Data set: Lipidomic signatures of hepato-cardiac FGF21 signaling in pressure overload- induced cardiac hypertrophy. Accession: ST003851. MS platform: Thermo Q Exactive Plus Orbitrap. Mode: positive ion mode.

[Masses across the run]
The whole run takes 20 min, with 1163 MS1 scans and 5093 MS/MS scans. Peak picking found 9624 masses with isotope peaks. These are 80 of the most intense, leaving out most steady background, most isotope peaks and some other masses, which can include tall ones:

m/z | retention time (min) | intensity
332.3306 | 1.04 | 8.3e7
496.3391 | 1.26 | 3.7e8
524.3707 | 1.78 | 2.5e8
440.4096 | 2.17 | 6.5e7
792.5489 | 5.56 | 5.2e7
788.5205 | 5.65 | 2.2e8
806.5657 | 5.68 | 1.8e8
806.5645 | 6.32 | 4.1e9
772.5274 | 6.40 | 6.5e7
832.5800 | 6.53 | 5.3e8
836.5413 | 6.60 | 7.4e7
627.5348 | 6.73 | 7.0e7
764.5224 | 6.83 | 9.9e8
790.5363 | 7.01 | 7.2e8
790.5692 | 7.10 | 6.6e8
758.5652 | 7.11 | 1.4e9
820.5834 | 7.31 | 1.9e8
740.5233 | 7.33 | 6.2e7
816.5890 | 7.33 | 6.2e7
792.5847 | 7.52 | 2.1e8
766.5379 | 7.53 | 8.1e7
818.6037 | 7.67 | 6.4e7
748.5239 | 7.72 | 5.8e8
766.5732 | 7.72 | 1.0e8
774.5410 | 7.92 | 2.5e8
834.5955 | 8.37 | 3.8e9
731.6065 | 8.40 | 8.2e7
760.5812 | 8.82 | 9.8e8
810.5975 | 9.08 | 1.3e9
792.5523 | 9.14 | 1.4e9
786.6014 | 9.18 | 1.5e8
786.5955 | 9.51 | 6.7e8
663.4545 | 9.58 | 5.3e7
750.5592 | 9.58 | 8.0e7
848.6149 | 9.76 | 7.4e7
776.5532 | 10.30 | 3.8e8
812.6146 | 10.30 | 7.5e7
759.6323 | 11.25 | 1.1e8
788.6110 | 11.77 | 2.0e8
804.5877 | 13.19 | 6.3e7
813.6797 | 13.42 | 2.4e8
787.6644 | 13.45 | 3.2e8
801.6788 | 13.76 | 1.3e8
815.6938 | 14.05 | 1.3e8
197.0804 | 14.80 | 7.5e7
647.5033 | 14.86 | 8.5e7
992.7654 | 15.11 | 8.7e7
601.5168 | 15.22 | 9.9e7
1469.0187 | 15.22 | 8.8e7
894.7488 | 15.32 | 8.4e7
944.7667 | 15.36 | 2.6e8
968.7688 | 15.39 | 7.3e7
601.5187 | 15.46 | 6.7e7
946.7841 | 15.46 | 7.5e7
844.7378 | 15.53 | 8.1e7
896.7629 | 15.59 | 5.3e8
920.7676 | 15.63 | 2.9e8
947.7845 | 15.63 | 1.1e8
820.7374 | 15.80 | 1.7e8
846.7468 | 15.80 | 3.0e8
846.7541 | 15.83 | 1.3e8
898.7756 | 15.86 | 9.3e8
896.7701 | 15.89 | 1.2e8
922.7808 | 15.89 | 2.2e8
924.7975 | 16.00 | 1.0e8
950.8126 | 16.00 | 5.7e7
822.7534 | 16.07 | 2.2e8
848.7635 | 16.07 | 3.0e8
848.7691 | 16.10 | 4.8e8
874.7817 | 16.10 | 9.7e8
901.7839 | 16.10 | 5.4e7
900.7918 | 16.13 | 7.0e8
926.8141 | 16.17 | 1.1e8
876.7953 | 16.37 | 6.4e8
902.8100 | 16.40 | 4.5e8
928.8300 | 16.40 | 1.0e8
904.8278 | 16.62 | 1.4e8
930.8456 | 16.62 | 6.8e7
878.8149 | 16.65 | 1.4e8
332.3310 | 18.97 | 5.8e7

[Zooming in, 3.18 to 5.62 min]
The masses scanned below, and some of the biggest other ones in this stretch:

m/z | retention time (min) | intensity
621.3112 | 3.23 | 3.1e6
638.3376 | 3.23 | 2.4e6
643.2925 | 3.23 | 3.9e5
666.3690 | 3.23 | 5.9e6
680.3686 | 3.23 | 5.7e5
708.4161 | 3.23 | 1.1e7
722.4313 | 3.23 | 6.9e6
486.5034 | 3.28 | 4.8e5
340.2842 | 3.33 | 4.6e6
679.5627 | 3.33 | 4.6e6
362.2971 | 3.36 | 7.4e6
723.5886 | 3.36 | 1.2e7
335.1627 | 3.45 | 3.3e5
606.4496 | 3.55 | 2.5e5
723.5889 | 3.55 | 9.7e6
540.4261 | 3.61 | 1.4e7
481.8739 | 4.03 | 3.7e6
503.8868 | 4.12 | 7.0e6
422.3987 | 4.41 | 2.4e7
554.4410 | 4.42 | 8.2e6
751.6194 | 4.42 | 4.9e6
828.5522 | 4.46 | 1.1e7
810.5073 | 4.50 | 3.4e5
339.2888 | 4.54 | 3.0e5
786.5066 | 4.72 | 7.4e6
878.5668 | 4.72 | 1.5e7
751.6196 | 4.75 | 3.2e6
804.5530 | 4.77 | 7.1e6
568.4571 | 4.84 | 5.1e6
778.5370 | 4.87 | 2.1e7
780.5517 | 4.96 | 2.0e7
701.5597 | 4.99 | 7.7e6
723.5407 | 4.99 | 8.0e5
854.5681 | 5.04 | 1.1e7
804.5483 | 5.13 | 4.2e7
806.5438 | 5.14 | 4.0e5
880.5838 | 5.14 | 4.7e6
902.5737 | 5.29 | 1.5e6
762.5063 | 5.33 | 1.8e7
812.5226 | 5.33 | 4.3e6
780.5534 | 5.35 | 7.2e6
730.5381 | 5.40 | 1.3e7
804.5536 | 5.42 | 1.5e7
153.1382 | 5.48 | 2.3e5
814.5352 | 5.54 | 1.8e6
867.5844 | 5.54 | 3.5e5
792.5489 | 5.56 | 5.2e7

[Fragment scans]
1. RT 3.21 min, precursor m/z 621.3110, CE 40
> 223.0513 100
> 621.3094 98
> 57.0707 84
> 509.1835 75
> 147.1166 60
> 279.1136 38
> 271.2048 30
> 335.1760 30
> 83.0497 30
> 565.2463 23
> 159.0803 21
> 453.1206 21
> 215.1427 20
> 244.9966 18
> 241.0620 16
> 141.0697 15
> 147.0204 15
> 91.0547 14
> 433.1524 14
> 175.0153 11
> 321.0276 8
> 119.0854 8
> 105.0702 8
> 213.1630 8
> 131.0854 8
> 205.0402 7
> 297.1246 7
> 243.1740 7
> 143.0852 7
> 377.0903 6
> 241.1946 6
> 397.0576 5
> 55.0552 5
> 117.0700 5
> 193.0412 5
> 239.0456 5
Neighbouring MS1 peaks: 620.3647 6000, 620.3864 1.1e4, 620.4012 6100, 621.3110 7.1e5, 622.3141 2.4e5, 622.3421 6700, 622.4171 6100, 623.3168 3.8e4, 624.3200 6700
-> Ion formula C33H51O7P2+; adduct and structure open. Confidence 0.95. Class: Benzene and substituted derivatives.
Peak assignments: 621.3094: C33H51O7P2+ (precursor) | 335.1760: C12H33O6P2+ | 297.1246: C15H22O4P+ | 279.1136: C8H25O6P2+ | 243.1740: C17H23O+ | 241.1946: C18H25+ | 241.0620: C11H14O4P+ | 239.0456: C4H17O7P2+ | 215.1427: C15H19O+ | 205.0402: C4H15O5P2+ | 175.0153: C6H8O4P+ | 159.0803: C11H11O+ | 147.1166: C11H15+ | 147.0204: C5H8O3P+ | 143.0852: C11H11+ | 141.0697: C11H9+ | 131.0854: C10H11+ | 119.0854: C9H11+ | 117.0700: C9H9+ | 105.0702: C8H9+ | 91.0547: C7H7+ | 83.0497: C5H7O+ | 57.0707: C4H9+ | 55.0552: C4H7+

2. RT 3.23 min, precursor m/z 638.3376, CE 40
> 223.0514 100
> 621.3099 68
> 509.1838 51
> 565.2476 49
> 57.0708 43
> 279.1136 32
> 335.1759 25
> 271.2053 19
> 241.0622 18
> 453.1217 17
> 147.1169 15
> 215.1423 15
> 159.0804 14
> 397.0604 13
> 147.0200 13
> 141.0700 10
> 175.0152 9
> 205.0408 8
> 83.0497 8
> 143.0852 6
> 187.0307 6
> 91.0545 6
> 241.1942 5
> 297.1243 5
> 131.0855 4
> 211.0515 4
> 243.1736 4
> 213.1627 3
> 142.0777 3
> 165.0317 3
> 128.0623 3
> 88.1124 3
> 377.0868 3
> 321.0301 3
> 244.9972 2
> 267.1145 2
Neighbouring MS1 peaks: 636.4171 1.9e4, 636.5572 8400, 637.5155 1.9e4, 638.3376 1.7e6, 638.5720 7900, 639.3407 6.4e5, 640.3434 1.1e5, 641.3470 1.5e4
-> Appears at about the same time as scan 1, and the two masses fit one molecule, C33H50O7P2, as [M+H]+ there and [M+NH4]+ here. Tentatively CC(C)(C)c1ccc(OP2OCC3(CO2)COP(=O)(Oc2ccc(C(C)(C)C)cc2C(C)(C)C)OC3)c(C(C)(C)C)c1 (C33H50O7P2, [M+NH4]+). Confidence 0.54.
Peak assignments: 621.3099: C33H51O7P2+ (loss of NH3) | 565.2476: C29H43O7P2+ (loss of C4H11N) | 453.1217: C21H27O7P2+ | 397.0604: C17H19O7P2+ | 335.1759: C12H33O6P2+ | 297.1243: C15H22O4P+ | 279.1136: C8H25O6P2+ | 271.2053: C19H27O+ | 241.0622: C11H14O4P+ | 175.0152: C6H8O4P+ | 159.0804: C11H11O+ | 147.1169: C11H15+ | 143.0852: C11H11+ | 141.0700: C11H9+ | 131.0855: C10H11+ | 91.0545: C7H7+ | 83.0497: C5H7O+ | 57.0708: C4H9+
Ranked candidates for C33H50O7P2 [M+NH4]+: 0.54 CC(C)(C)c1ccc(OP2OCC3(CO2)COP(=O)(Oc2ccc(C(C)(C)C)cc2C(C)(C)C)OC3)c(C(C)(C)C)c1 | 0.46 none of these

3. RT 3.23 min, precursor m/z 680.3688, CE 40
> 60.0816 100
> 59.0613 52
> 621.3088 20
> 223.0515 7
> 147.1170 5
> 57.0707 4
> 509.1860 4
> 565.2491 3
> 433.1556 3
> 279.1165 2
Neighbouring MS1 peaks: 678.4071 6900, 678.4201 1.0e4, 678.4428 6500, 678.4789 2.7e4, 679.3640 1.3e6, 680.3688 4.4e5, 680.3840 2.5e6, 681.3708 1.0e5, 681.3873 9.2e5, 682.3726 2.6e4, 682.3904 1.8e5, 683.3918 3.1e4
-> By mass alone: 60.0816 C3H10N+, 59.0613 C2H7N2+. The spectrum may be mixed.

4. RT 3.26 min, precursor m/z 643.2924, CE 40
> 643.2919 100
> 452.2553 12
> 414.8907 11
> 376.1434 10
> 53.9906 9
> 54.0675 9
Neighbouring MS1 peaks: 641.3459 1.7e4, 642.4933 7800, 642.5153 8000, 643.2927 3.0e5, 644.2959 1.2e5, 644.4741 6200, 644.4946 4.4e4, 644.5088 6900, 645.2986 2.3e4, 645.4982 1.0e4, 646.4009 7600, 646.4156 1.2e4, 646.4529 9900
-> Elutes with scan 2, and together they fit one molecule, C33H50O7P2, as [M+NH4]+ there and [M+Na]+ here. That would make the ion C33H50NaO7P2+.

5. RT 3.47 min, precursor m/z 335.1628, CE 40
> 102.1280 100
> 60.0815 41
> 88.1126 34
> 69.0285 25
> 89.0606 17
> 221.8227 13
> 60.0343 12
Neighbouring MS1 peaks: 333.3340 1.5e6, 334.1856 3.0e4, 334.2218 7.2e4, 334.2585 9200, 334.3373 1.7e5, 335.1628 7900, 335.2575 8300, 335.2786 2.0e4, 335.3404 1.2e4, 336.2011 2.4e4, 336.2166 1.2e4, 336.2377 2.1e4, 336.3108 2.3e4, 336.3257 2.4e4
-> By mass alone: 102.1280 C6H16N+, 89.0606 C4H9O2+, 88.1126 C5H14N+, 60.0815 C3H10N+. Formula candidates: C14H27N2O5S+, score 0.22. The spectrum may be mixed.

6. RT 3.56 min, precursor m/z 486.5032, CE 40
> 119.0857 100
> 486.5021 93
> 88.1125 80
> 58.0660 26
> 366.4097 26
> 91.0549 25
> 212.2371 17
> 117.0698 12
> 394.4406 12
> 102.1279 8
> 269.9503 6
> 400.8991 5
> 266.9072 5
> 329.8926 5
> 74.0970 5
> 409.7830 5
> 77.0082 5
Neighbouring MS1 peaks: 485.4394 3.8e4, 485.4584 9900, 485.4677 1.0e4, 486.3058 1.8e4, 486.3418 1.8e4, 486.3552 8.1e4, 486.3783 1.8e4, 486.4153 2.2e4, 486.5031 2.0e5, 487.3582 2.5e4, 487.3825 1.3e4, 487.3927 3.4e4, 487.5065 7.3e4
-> Precursor ion composition C34H64N+; no structure assigned.
Peak assignments: 486.5021: C34H64N+ (precursor) | 394.4406: C27H56N+ (loss of C7H8) | 366.4097: C25H52N+ | 212.2371: C14H30N+ | 119.0857: C9H11+ | 117.0698: C9H9+ | 102.1279: C6H16N+ | 91.0549: C7H7+ | 88.1125: C5H14N+ | 74.0970: C4H12N+ | 58.0660: C3H8N+

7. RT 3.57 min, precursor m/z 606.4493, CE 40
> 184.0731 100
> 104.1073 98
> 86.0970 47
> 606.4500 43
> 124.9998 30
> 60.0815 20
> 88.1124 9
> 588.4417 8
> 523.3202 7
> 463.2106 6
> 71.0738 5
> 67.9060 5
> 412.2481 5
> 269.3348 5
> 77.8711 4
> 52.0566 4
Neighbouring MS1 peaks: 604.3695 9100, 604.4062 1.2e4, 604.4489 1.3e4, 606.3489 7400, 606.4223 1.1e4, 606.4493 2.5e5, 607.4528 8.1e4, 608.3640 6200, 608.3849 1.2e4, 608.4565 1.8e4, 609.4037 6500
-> lysophosphatidylcholine; LPC 24:1; C32H64NO7P; [M+H]+.
Peak assignments: 606.4500: C32H65NO7P+ (precursor) | 588.4417: C32H63NO6P+ (loss of H2O) | 412.2481: C18H39NO7P+ | 184.0731: C5H15NO4P+ | 124.9998: C2H6O4P+ | 104.1073: C5H14NO+ | 88.1124: C5H14N+ | 86.0970: C5H12N+ | 60.0815: C3H10N+

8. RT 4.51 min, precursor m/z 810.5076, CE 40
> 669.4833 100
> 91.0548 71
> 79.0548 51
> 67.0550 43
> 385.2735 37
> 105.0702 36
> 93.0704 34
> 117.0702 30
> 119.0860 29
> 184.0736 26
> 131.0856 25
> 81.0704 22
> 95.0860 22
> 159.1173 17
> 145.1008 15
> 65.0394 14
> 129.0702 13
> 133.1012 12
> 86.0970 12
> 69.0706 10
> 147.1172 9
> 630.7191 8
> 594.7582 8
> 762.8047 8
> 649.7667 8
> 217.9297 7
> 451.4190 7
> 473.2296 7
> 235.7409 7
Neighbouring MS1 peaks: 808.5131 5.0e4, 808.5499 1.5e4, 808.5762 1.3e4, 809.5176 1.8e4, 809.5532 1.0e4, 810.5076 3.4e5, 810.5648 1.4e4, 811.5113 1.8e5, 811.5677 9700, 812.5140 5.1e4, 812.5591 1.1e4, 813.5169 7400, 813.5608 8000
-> Ion formula C47H73NO8P+; adduct and structure open. Confidence 0.97. Class: Glycerophospholipids.
Peak assignments: 473.2296: C23H38O8P+ | 184.0736: C5H15NO4P+ | 159.1173: C12H15+ | 147.1172: C11H15+ | 145.1008: C11H13+ | 133.1012: C10H13+ | 131.0856: C10H11+ | 129.0702: C10H9+ | 119.0860: C9H11+ | 117.0702: C9H9+ | 105.0702: C8H9+ | 95.0860: C7H11+ | 93.0704: C7H9+ | 91.0548: C7H7+ | 86.0970: C5H12N+ | 81.0704: C6H9+ | 79.0548: C6H7+ | 69.0706: C5H9+ | 67.0550: C5H7+ | 65.0394: C5H5+

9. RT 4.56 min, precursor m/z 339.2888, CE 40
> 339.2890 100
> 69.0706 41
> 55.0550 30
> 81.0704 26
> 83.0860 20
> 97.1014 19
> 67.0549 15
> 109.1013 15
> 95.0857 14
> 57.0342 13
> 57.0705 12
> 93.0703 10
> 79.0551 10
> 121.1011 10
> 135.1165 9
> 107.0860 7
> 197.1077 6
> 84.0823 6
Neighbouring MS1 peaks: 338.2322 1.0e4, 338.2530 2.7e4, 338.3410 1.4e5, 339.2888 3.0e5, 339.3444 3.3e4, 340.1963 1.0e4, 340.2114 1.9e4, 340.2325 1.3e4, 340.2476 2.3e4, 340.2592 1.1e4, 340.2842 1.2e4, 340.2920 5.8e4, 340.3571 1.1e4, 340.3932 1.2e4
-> MG 18:1, C21H40O4, [M+H-H2O]+ (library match). Double-bond position and branching are not determined. Compound class: monoacylglycerol.
Peak assignments: 339.2890: C21H39O3+ (precursor) | 135.1165: C10H15+ | 121.1011: C9H13+ | 109.1013: C8H13+ | 107.0860: C8H11+ | 97.1014: C7H13+ | 95.0857: C7H11+ | 93.0703: C7H9+ | 83.0860: C6H11+ | 81.0704: C6H9+ | 79.0551: C6H7+ | 69.0706: C5H9+ | 67.0549: C5H7+ | 57.0705: C4H9+ | 57.0342: C3H5O+ | 55.0550: C4H7+

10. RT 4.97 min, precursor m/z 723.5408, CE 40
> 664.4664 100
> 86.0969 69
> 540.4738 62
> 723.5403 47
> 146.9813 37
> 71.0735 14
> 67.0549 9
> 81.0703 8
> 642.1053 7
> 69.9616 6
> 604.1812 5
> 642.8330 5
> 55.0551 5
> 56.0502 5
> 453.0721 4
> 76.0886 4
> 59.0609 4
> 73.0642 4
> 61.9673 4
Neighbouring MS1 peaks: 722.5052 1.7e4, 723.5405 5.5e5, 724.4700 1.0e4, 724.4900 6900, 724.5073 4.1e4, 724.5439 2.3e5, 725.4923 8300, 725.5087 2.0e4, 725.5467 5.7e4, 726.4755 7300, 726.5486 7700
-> Ion C39H77N2NaO6P+, likely [M+Na]+ of C39H77N2O6P; structure open. Confidence 0.97. Class: Sphingolipids.
Peak assignments: 723.5403: C39H77N2NaO6P+ (precursor) | 664.4664: C36H68NNaO6P+ (loss of C3H9N) | 86.0969: C5H12N+ | 81.0703: C6H9+ | 73.0642: C4H9O+ | 67.0549: C5H7+ | 59.0609: C2H7N2+ | 56.0502: C3H6N+ | 55.0551: C4H7+

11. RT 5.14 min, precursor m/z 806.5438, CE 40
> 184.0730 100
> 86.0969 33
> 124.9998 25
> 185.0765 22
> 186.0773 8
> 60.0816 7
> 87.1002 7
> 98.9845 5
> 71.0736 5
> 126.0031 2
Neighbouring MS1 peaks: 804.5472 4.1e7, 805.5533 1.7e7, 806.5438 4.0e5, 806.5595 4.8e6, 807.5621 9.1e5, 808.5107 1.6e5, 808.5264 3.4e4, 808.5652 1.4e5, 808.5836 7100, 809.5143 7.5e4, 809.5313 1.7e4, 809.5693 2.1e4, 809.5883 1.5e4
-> By mass alone: 86.0969 C5H12N+, 60.0816 C3H10N+. The spectrum may be mixed.

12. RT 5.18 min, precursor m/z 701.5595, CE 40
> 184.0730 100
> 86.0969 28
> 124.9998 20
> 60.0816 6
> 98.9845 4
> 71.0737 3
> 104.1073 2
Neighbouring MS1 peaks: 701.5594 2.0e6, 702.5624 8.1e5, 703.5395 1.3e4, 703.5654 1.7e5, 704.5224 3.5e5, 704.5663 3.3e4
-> This mass peaks at the same time as that of scan 10, and together they fit one molecule, C39H77N2O6P, as [M+Na]+ there and [M+H]+ here. SM 34:2;O2, C39H77N2O6P, [M+H]+; sphingomyelin by its class-specific fragments.
Peak assignments: 184.0730: C5H15NO4P+ | 124.9998: C2H6O4P+ | 86.0969: C5H12N+ | 60.0816: C3H10N+

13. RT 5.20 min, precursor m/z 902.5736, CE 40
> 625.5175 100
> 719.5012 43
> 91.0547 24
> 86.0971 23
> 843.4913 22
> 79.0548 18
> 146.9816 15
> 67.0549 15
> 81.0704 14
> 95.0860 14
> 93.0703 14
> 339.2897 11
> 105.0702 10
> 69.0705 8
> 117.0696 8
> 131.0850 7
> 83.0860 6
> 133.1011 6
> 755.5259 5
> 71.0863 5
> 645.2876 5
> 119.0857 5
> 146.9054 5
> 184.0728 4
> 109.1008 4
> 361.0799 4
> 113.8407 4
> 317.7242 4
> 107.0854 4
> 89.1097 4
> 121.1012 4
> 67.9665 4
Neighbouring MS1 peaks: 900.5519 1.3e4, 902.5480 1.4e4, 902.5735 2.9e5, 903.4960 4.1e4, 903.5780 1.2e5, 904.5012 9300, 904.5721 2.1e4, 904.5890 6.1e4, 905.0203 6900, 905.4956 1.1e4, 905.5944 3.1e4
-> Ion formula C47H85NO13P+; adduct and structure open. Confidence 0.96. Class: Glycerophospholipids.
Peak assignments: 755.5259: C42H76O9P+ | 719.5012: C42H72O7P+ | 339.2897: C21H39O3+ | 133.1011: C10H13+ | 131.0850: C10H11+ | 119.0857: C9H11+ | 117.0696: C9H9+ | 109.1008: C8H13+ | 105.0702: C8H9+ | 95.0860: C7H11+ | 93.0703: C7H9+ | 91.0547: C7H7+ | 83.0860: C6H11+ | 81.0704: C6H9+ | 79.0548: C6H7+ | 71.0863: C5H11+ | 69.0705: C5H9+ | 67.0549: C5H7+

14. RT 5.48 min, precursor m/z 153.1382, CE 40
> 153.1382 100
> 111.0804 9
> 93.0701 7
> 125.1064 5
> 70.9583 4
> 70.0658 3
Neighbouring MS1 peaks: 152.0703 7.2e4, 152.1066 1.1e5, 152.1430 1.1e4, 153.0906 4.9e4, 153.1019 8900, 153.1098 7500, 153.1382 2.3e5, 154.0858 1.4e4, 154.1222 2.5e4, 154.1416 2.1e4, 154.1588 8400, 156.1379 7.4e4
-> Ion formula C9H17N2+; adduct and structure open.

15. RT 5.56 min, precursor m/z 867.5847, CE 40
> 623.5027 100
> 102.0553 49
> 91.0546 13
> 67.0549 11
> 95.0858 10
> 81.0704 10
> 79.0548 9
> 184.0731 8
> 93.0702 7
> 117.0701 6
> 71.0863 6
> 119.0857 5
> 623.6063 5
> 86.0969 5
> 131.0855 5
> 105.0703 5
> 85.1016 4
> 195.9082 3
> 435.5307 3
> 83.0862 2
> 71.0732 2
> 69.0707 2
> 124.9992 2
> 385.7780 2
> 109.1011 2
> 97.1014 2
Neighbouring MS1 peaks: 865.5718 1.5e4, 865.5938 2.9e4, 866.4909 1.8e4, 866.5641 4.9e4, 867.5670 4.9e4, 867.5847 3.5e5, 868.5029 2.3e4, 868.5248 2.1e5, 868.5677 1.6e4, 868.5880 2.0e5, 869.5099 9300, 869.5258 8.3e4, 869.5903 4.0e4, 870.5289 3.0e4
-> Likely the lipid PS 41:6 (C47H80NO10P, [M+NH4]+). A better scan would help confirm this. Confidence 0.70.
Peak assignments: 184.0731: C5H15NO4P+ | 131.0855: C10H11+ | 119.0857: C9H11+ | 117.0701: C9H9+ | 105.0703: C8H9+ | 102.0553: C4H8NO2+ | 95.0858: C7H11+ | 93.0702: C7H9+ | 91.0546: C7H7+ | 86.0969: C5H12N+ | 81.0704: C6H9+ | 79.0548: C6H7+ | 71.0863: C5H11+ | 67.0549: C5H7+

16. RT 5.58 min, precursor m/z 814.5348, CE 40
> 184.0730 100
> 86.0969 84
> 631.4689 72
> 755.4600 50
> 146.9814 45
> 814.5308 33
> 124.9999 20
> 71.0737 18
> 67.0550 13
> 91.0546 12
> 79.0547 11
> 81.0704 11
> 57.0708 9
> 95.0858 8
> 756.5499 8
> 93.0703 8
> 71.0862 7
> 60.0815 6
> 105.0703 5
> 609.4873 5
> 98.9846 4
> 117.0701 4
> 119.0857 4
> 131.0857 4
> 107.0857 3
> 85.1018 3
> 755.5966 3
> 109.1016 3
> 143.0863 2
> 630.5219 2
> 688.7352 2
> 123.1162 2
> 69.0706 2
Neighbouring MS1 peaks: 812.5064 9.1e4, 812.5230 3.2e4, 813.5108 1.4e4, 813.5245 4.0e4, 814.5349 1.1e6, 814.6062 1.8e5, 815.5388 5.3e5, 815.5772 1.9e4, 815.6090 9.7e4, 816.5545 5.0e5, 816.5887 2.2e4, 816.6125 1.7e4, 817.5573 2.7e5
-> Ion formula C45H78NNaO8P+; adduct and structure open. Confidence 0.94. Class: Glycerophospholipids.
Peak assignments: 814.5308: C45H78NNaO8P+ (precursor) | 146.9814: C2H5NaO4P+ | 131.0857: C10H11+ | 119.0857: C9H11+ | 117.0701: C9H9+ | 105.0703: C8H9+ | 95.0858: C7H11+ | 93.0703: C7H9+ | 91.0546: C7H7+ | 86.0969: C5H12N+ | 81.0704: C6H9+ | 79.0547: C6H7+ | 71.0862: C5H11+ | 67.0550: C5H7+ | 60.0815: C3H10N+ | 57.0708: C4H9+

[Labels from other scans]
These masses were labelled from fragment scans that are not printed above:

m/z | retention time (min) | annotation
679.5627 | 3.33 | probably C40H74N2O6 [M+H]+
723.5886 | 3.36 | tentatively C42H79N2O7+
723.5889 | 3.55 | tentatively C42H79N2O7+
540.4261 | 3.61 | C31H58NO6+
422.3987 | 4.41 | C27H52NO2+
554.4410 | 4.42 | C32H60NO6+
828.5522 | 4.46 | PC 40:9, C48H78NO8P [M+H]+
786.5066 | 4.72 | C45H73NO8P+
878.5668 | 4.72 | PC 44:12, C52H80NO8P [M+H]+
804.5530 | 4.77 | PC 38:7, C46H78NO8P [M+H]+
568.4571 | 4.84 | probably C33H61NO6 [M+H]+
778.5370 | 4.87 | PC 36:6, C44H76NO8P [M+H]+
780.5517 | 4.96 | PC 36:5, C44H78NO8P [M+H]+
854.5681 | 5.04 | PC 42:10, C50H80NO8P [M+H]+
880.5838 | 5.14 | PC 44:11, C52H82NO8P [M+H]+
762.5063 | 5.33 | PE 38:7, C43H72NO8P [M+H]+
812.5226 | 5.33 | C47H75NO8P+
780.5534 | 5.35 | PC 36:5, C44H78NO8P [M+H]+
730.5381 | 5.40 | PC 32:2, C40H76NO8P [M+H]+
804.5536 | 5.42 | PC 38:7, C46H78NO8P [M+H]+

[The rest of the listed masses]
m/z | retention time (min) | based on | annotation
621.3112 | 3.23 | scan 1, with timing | probably [M+H]+ of the molecule that gives 638.3376 (C33H50O7P2), usually a lab contaminant
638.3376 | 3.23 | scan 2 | tentatively CC(C)(C)c1ccc(OP2OCC3(CO2)COP(=O)(Oc2ccc(C(C)(C)C)cc2C(C)(C)C)OC3)c(C(C)(C)C)c1, C33H50O7P2 [M+NH4]+, usually a lab contaminant
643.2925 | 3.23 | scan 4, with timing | probably [M+Na]+ of the molecule that gives 638.3376 (C33H50O7P2), usually a lab contaminant
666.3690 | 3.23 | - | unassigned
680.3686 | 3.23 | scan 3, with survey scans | probably an isotope peak of 679.3641
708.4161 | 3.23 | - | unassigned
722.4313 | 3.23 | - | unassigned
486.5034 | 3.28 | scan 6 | C34H64N+
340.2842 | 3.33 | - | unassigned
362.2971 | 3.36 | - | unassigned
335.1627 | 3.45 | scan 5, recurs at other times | unassigned (perhaps background, or a peak's tail)
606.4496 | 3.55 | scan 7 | LPC 24:1, C32H64NO7P [M+H]+
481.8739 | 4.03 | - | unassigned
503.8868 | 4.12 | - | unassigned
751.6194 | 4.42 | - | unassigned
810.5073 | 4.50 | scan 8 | C47H73NO8P+
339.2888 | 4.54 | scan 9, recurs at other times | putatively MG 18:1, C21H40O4 [M+H-H2O]+ (perhaps background, or a peak's tail)
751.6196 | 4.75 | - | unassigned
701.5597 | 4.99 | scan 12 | SM 34:2;O2, C39H77N2O6P [M+H]+
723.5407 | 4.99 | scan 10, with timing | probably [M+Na]+ of the molecule that gives 701.5597 (SM 34:2;O2)
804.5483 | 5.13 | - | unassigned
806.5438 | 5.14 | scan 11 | unassigned
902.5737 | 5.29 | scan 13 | C47H85NO13P+
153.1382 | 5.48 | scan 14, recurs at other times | probably C9H17N2+ (perhaps background, or a peak's tail)
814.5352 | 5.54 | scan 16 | C45H78NNaO8P+
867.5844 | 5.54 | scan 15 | likely PS 41:6, C47H80NO10P [M+NH4]+
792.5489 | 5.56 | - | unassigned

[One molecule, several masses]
- At 3.23 min, 3 masses probably come from one molecule, tentatively CC(C)(C)c1ccc(OP2OCC3(CO2)COP(=O)(Oc2ccc(C(C)(C)C)cc2C(C)(C)C)OC3)c(C(C)(C)C)c1 (C33H50O7P2), usually a lab contaminant: 638.3376 [M+NH4]+, 621.3112 [M+H]+ and 643.2925 [M+Na]+.
- At 4.99 min, 2 masses probably come from one molecule, SM 34:2;O2 (C39H77N2O6P): 701.5597 [M+H]+ and 723.5407 [M+Na]+.